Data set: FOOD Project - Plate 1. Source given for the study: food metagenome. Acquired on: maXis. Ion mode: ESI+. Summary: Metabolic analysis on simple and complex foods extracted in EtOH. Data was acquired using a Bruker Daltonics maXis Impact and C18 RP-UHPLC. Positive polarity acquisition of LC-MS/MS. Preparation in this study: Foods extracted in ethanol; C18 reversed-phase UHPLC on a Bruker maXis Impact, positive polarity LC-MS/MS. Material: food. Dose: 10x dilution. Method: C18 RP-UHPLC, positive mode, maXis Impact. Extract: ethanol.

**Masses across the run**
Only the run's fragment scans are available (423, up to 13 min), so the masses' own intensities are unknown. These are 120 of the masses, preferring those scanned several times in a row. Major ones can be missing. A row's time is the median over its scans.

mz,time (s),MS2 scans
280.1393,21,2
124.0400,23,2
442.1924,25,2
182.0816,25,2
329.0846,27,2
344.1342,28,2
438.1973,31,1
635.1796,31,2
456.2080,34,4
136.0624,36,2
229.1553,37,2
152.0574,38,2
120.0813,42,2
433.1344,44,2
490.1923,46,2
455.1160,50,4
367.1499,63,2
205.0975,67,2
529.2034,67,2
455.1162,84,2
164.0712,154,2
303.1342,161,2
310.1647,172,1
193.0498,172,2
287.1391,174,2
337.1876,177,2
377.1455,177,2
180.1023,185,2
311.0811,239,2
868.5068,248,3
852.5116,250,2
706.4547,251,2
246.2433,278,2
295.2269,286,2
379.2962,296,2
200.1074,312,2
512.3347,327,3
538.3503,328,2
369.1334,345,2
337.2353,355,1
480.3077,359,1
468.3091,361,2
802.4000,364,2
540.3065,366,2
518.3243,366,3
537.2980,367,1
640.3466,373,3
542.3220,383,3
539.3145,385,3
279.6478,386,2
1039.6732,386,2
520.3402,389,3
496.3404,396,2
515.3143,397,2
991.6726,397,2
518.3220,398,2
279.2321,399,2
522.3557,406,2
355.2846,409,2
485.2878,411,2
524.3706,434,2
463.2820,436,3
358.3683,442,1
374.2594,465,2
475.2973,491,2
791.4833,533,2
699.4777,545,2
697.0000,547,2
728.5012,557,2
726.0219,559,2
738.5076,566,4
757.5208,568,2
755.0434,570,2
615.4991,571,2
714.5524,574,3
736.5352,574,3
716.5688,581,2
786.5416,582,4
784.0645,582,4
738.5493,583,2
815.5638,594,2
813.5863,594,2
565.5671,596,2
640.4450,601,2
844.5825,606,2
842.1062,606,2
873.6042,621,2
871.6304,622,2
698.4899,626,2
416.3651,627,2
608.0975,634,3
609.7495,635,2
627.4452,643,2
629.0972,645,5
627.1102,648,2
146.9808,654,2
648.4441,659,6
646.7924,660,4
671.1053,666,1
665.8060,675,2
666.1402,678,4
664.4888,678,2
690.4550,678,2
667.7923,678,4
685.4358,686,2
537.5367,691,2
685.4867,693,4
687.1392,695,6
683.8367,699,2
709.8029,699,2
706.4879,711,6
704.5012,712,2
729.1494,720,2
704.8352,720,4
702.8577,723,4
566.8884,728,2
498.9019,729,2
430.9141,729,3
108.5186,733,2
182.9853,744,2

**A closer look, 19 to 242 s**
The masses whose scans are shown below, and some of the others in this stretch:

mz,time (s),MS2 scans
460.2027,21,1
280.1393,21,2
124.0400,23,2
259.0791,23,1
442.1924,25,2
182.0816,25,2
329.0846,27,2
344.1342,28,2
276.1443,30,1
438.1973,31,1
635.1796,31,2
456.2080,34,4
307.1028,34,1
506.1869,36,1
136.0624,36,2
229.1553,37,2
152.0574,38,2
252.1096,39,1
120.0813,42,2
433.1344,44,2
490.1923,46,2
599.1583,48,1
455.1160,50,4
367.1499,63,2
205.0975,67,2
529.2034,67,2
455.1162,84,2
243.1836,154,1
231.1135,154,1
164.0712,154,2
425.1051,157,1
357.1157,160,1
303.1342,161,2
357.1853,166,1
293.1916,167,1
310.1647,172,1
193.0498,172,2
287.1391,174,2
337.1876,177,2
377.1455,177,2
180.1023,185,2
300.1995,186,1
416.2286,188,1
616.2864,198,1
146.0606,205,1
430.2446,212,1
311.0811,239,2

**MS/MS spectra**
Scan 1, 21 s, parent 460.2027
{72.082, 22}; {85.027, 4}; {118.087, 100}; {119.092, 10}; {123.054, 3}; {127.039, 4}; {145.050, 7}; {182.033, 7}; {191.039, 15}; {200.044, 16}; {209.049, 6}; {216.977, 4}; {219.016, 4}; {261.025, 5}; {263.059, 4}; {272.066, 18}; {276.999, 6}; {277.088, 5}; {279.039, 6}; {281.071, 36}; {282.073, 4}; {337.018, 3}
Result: Ion formula probably C17H34NO13+. Another ion of the same compound would help confirm this.

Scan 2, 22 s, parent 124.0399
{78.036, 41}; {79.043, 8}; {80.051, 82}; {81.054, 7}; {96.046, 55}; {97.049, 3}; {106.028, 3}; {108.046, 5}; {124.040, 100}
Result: Ion formula probably C6H6NO2+. Possibly formed in the source. Estimated probability 0.57.
Fragment ions:
80.051 C5H6N+
96.046 C5H6NO+
124.040 precursor

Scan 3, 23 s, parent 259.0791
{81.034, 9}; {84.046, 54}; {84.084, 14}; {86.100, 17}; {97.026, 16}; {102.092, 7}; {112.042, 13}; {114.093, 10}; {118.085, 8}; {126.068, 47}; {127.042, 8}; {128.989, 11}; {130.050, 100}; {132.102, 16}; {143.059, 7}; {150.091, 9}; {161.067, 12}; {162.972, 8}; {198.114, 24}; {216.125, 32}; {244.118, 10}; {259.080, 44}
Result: Losses from the precursor: C6H10O5 to 97.026. By mass alone: 130.050 C5H8NO3+, 81.034 C5H5O+.

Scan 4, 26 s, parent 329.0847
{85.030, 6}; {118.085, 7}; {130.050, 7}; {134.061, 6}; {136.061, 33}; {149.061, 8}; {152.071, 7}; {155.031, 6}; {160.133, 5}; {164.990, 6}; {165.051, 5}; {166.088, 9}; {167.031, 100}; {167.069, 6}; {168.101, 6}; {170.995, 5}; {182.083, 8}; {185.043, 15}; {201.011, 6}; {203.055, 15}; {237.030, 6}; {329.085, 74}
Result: Likely formula C12H18O9 ([M+Na]+, ion C12H18NaO9+). A better scan would help confirm this. Estimated probability 0.89.
Ranked candidates for C12H18O9 [M+Na]+:
CC1OC(CO)=C(OC2OC(CO)C(O)C(O)C2O)C1=O, p=0.05
Penicitriketo, CC(=O)C1(O)C=C(OC2OC(CO)C(O)C(O)C2O)CO1, p=0.04
CC1=C(OC2OC(CO)C(O)C(O)C2O)C(=O)C(O)CO1 (in silico), p=0.03
not listed, p=0.88
Fragment ions:
149.061 C9H9O2+
167.031 C6H8NaO4+
167.069 C7H12NaO3+
185.043 C6H10NaO5+
203.055 C8H11O6+
329.085 precursor

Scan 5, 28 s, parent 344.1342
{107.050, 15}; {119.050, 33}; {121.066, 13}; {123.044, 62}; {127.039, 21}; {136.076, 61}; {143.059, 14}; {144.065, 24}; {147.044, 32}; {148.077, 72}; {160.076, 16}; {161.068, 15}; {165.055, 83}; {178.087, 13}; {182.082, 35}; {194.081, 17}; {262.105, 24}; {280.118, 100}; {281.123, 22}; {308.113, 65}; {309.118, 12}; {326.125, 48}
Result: [M+H]+ of C15H21NO8; probably N-Fructosyl tyrosine, O=C(O)C(Cc1ccc(O)cc1)NCC1(O)OC(CO)C(O)C1O or a near isomer. Estimated probability 0.80.
Ranked candidates for C15H21NO8 [M+H]+:
N-(1-deoxy-fructopyranos-1-yl)-tyrosine betaine, O=C(O)C(Cc1ccc(O)cc1)NCC1(O)OCC(O)C(O)C1O, p=0.16
N-Fructosyl tyrosine, O=C(O)C(Cc1ccc(O)cc1)NCC1(O)OC(CO)C(O)C1O, p=0.16
O=C(O)C(Cc1ccc(O)cc1)NCC(=O)C(O)C(O)C(O)CO, p=0.04
not listed, p=0.64
Fragment ions:
107.050 C7H7O+
119.050 C8H7O+
121.066 C8H9O+
123.044 C7H7O2+
127.039 C6H7O3+
136.076 C8H10NO+
147.044 C9H7O2+
148.077 C9H10NO+
160.076 C10H10NO+
165.055 C9H9O3+
178.087 C10H12NO2+
182.082 C9H12NO3+
194.081 C10H12NO3+
280.118 C14H18NO5+
326.125 C15H20NO7+

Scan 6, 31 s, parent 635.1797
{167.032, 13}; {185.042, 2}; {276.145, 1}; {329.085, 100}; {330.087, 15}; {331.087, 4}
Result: Appears at about the same time as scan 4, and the two masses fit one molecule, C12H18O9, as [M+Na]+ there and [2M+Na]+ here. The ion is then C24H36NaO18+.
Fragment ions:
167.032 C6H8NaO4+
329.085 C12H18NaO9+

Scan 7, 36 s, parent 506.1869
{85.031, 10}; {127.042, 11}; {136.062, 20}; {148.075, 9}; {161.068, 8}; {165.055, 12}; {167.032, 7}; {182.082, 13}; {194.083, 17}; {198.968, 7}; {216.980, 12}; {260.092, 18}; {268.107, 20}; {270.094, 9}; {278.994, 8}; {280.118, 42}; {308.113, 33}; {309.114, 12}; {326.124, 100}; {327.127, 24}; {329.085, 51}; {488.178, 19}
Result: Ion formula probably C21H32NO13+. Estimated probability 0.86.
Ranked candidates for C21H31NO13 [M+H]+:
NC(Cc1ccc(O)cc1)C(=O)OC1C(OC2(CO)OC(CO)C(O)C2O)OC(CO)C(O)C1O, p=0.10
not listed, p=0.90
Fragment ions:
127.042 C9H5N+•
136.062 C4H10NO4+
165.055 C9H9O3+
182.082 C9H12NO3+
194.083 C10H12NO3+
260.092 C14H14NO4+
280.118 C14H18NO5+
308.113 C15H18NO6+
309.114 C19H17O4+
326.124 C15H20NO7+
488.178 C21H30NO12+

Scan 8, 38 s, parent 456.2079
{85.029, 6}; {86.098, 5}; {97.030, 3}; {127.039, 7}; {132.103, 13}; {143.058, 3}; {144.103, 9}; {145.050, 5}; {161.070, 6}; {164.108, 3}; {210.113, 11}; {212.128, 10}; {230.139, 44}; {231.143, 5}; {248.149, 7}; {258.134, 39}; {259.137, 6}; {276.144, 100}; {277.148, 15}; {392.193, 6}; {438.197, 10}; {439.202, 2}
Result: Likely formula C18H33NO12 ([M+H]+, ion C18H34NO12+).

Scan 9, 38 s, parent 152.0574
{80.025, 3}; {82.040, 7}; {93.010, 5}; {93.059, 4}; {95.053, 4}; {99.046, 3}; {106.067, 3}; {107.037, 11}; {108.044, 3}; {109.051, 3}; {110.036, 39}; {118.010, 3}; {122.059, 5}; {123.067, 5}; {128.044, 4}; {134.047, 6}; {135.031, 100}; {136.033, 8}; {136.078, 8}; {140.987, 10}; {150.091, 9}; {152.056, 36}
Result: Ion formula probably C5H6N5O+. A better scan would help confirm this. Estimated probability 0.72.
Fragment ions:
82.040 C3H4N3+
107.037 C4H3N4+
110.036 C4H4N3O+
134.047 C5H4N5+
135.031 C5H3N4O+
152.056 precursor

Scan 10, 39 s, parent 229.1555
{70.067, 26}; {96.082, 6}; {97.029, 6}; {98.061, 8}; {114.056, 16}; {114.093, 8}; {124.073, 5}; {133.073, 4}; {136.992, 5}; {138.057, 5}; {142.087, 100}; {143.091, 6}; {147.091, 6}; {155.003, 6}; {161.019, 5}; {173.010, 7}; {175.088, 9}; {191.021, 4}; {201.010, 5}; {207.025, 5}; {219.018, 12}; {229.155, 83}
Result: [M]+ of C11H21N2O3; best candidate, uncertain: Tmap, CC(C(=O)N1CCCC1C(=O)[O-])[N+](C)(C)C. A better scan would help confirm this. Estimated probability 0.62.
Ranked candidates for C11H20N2O3 [M]+:
Tmap, CC(C(=O)N1CCCC1C(=O)[O-])[N+](C)(C)C, p=0.62
not listed, p=0.38
Fragment ions:
96.082 C6H10N+
97.029 C5H5O2+
98.061 C5H8NO+
114.056 C5H8NO2+
142.087 C7H12NO2+
229.155 precursor

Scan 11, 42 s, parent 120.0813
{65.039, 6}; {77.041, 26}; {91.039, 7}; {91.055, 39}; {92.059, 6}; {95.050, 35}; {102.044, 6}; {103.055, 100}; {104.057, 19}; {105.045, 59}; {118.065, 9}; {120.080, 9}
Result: Composition C8H10N+; not identified further. Possibly formed in the source. Some main peaks are unassigned, so the spectrum may be mixed.

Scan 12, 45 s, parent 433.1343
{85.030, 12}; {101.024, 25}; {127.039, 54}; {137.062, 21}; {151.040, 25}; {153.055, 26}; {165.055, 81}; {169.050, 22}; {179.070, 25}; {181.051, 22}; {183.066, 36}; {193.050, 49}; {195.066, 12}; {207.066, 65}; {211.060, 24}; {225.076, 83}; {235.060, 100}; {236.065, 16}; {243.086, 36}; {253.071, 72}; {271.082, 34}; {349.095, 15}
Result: Ion formula probably C18H25O12+. Estimated probability 0.69.
Fragment ions:
85.030 C4H5O2+
101.024 C4H5O3+
127.039 C6H7O3+
151.040 C8H7O3+
153.055 C8H9O3+
165.055 C9H9O3+
169.050 C8H9O4+
179.070 C10H11O3+
181.051 C9H9O4+
183.066 C9H11O4+
193.050 C10H9O4+
195.066 C10H11O4+
207.066 C11H11O4+
271.082 C12H15O7+
349.095 C17H17O8+

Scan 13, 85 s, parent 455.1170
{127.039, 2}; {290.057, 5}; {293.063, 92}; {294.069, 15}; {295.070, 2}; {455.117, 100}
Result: Ion formula probably C18H24NaO12+. Another ion of the same compound would help confirm this.

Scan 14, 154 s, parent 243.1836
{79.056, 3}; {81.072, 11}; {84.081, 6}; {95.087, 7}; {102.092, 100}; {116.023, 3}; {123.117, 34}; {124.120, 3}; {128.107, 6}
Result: By mass alone: 123.117 C9H15+, 102.092 C5H12NO+, 95.087 C7H11+, 84.081 C5H10N+.

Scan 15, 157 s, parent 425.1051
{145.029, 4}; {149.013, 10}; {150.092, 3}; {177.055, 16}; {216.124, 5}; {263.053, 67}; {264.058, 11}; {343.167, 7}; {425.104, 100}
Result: Ranked ion formulas (unconfirmed): C17H22N4O5PS+, score 0.08. Losses from the precursor: C6H10O5 to 263.053.

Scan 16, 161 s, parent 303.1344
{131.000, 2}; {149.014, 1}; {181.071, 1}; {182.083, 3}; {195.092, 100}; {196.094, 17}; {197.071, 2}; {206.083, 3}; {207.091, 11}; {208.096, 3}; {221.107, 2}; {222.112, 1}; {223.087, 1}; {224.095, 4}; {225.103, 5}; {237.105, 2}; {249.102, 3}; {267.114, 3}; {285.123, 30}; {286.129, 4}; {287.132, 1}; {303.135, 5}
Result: [M+H]+ of C16H18N2O4; best candidate, uncertain: Aspergillspin B, OCC(O)C(O)CC(O)c1nccc2c1[nH]c1ccccc12. Estimated probability 0.63. Likely class: Harmala alkaloids.
Ranked candidates for C16H18N2O4 [M+H]+:
Aspergillspin B, OCC(O)C(O)CC(O)c1nccc2c1[nH]c1ccccc12, p=0.63
not listed, p=0.37
Fragment ions:
195.092 C13H11N2+
207.091 C11H13NO3+•
225.103 C14H13N2O+
303.135 precursor

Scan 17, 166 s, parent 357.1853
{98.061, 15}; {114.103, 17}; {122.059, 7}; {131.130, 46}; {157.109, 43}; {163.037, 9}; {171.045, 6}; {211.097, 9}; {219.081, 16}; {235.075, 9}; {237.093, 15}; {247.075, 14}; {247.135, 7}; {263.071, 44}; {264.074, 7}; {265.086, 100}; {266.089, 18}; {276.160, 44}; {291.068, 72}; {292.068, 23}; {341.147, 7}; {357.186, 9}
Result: By mass alone: 157.109 C6H13N4O+, 131.130 C5H15N4+, 114.103 C5H12N3+, 98.061 C5H8NO+.

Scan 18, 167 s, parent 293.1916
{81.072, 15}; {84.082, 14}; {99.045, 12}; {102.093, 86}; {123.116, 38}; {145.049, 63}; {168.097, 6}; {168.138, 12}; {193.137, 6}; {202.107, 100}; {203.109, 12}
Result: By mass alone: 102.093 C5H12NO+, 84.082 C5H10N+.

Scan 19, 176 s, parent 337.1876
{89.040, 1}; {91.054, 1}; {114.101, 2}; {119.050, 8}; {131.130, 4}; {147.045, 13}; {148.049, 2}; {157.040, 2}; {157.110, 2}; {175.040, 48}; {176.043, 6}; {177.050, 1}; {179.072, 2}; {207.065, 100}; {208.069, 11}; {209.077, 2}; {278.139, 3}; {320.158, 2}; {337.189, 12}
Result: [M+H]+ of C16H24N4O4; best candidate, uncertain: Sinapoylagmatine, COc1cc(C=CC(=O)NCCCCN=C(N)N)cc(OC)c1O. Estimated probability 0.66. Likely class: Cinnamic acids and derivatives.
Ranked candidates for C16H24N4O4 [M+H]+:
Sinapoylagmatine, COc1cc(C=CC(=O)NCCCCN=C(N)N)cc(OC)c1O, p=0.66
not listed, p=0.34
Fragment ions:
119.050 C8H7O+
131.130 C5H15N4+
147.045 C9H7O2+
175.040 C10H7O3+
207.065 C9H9N3O3+•
337.189 precursor

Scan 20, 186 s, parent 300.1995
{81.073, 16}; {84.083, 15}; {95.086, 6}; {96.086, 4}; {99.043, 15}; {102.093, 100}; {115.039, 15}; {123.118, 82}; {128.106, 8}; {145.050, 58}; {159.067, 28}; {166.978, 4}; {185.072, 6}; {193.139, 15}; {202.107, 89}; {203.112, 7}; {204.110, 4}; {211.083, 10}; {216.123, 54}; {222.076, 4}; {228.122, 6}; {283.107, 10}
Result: Reads as magnesium adduct ion (MgC12H31NO4Na+). Estimated probability 0.56.

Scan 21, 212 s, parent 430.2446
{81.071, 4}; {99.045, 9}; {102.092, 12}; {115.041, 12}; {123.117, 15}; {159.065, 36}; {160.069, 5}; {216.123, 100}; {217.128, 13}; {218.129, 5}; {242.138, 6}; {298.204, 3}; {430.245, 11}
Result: Likely COC(=O)CCC(=O)OCCN1C(C)(C)CC(OC(=O)CCC(=O)OC)CC1(C)C (C21H35NO8, [M+H]+). Estimated probability 0.78.
Ranked candidates for C21H35NO8 [M+H]+:
COC(=O)CCC(=O)OCCN1C(C)(C)CC(OC(=O)CCC(=O)OC)CC1(C)C, p=0.78
not listed, p=0.22
Fragment ions:
99.045 C5H7O2+
102.092 C5H12NO+
123.117 C9H15+
159.065 C7H11O4+ from *CCOC(=O)CCC(=O)OC
216.123 C10H18NO4+
430.245 precursor

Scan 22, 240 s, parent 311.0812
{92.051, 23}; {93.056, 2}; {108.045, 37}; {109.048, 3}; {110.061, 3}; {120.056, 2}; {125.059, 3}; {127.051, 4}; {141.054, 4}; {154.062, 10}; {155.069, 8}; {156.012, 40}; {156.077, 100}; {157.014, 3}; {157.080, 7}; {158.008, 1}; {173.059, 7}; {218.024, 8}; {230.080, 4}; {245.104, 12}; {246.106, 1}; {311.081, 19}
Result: Likely Sulfadimethoxine, COc1cc(NS(=O)(=O)c2ccc(N)cc2)nc(OC)n1 (C12H14N4O4S, [M+H]+). Estimated probability 0.79.
Ranked candidates for C12H14N4O4S [M+H]+:
Sulfadimethoxine, COc1cc(NS(=O)(=O)c2ccc(N)cc2)nc(OC)n1, p=0.79
sulphamoprine, COc1cc(OC)nc(NS(=O)(=O)c2ccc(N)cc2)n1, p=0.09
Sulfadoxine, COc1ncnc(NS(=O)(=O)c2ccc(N)cc2)c1OC, p=0.05
not listed, p=0.07
Fragment ions:
92.051 C6H6N+ from *c1ccc(N)cc1
108.045 C6H6NO+
154.062 C6H8N3O2+ from *Nc1cc(OC)nc(OC)n1
156.012 C6H6NO2S+ from *S(=O)(=O)c1ccc(N)cc1
156.077 C6H10N3O2+ from *Nc1cc(OC)nc(OC)n1
218.024 C6H8N3O4S+ from *S(=O)(=O)Nc1cc(OC)nc(OC)n1
245.104 C12H13N4O2+
311.081 precursor

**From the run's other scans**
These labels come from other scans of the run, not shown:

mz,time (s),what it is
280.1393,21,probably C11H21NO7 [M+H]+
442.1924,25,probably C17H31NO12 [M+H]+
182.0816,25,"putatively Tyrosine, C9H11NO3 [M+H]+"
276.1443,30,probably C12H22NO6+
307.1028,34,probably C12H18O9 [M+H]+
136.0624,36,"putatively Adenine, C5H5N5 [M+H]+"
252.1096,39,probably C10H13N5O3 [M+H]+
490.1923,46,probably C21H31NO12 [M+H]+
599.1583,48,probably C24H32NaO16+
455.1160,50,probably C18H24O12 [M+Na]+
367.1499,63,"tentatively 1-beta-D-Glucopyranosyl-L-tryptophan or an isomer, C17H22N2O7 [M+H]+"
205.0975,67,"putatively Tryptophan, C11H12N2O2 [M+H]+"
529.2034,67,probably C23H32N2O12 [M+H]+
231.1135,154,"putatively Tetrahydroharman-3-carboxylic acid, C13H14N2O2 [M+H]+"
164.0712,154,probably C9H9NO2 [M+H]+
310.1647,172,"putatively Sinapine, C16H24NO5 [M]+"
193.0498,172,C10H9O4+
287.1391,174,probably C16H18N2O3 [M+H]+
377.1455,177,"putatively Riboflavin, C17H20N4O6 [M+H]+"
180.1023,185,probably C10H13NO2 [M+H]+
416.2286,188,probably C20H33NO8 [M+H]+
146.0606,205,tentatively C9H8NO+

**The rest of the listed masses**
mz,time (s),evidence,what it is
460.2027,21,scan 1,tentatively C17H34NO13+
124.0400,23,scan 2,tentatively C6H6NO2+
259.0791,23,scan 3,no label
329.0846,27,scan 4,probably C12H18O9 [M+Na]+
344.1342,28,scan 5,"likely N-Fructosyl tyrosine or an isomer, C15H21NO8 [M+H]+"
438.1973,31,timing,probably [M+H-H2O]+ of the molecule that gives 456.2080 (C18H33NO12)
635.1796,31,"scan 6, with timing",probably [2M+Na]+ of the molecule that gives 329.0846 (C12H18O9)
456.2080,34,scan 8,probably C18H33NO12 [M+H]+
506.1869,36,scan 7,tentatively C21H32NO13+
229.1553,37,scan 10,"tentatively Tmap, C11H21N2O3 [M]+"
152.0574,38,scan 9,tentatively C5H6N5O+
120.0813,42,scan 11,probably C8H10N+ (the spectrum may be mixed)
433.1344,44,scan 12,tentatively C18H25O12+
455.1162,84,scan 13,tentatively C18H24NaO12+
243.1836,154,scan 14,no label
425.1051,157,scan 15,no label
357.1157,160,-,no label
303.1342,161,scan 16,"tentatively Aspergillspin B, C16H18N2O4 [M+H]+"
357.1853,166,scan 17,no label
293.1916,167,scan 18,no label
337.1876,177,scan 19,"tentatively Sinapoylagmatine, C16H24N4O4 [M+H]+"
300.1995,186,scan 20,probably a magnesium adduct ion
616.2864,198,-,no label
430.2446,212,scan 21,"likely COC(=O)CCC(=O)OCCN1C(C)(C)CC(OC(=O)CCC(=O)OC)CC1(C)C, C21H35NO8 [M+H]+, usually a lab contaminant"
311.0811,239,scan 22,"likely Sulfadimethoxine, C12H14N4O4S [M+H]+, often an added standard"

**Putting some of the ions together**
- At 27 s, 2 masses probably come from one molecule, C12H18O9: 329.0846 [M+Na]+ and 635.1796 [2M+Na]+.
- At 34 s, 2 masses probably come from one molecule, C18H33NO12: 456.2080 [M+H]+ and 438.1973 [M+H-H2O]+.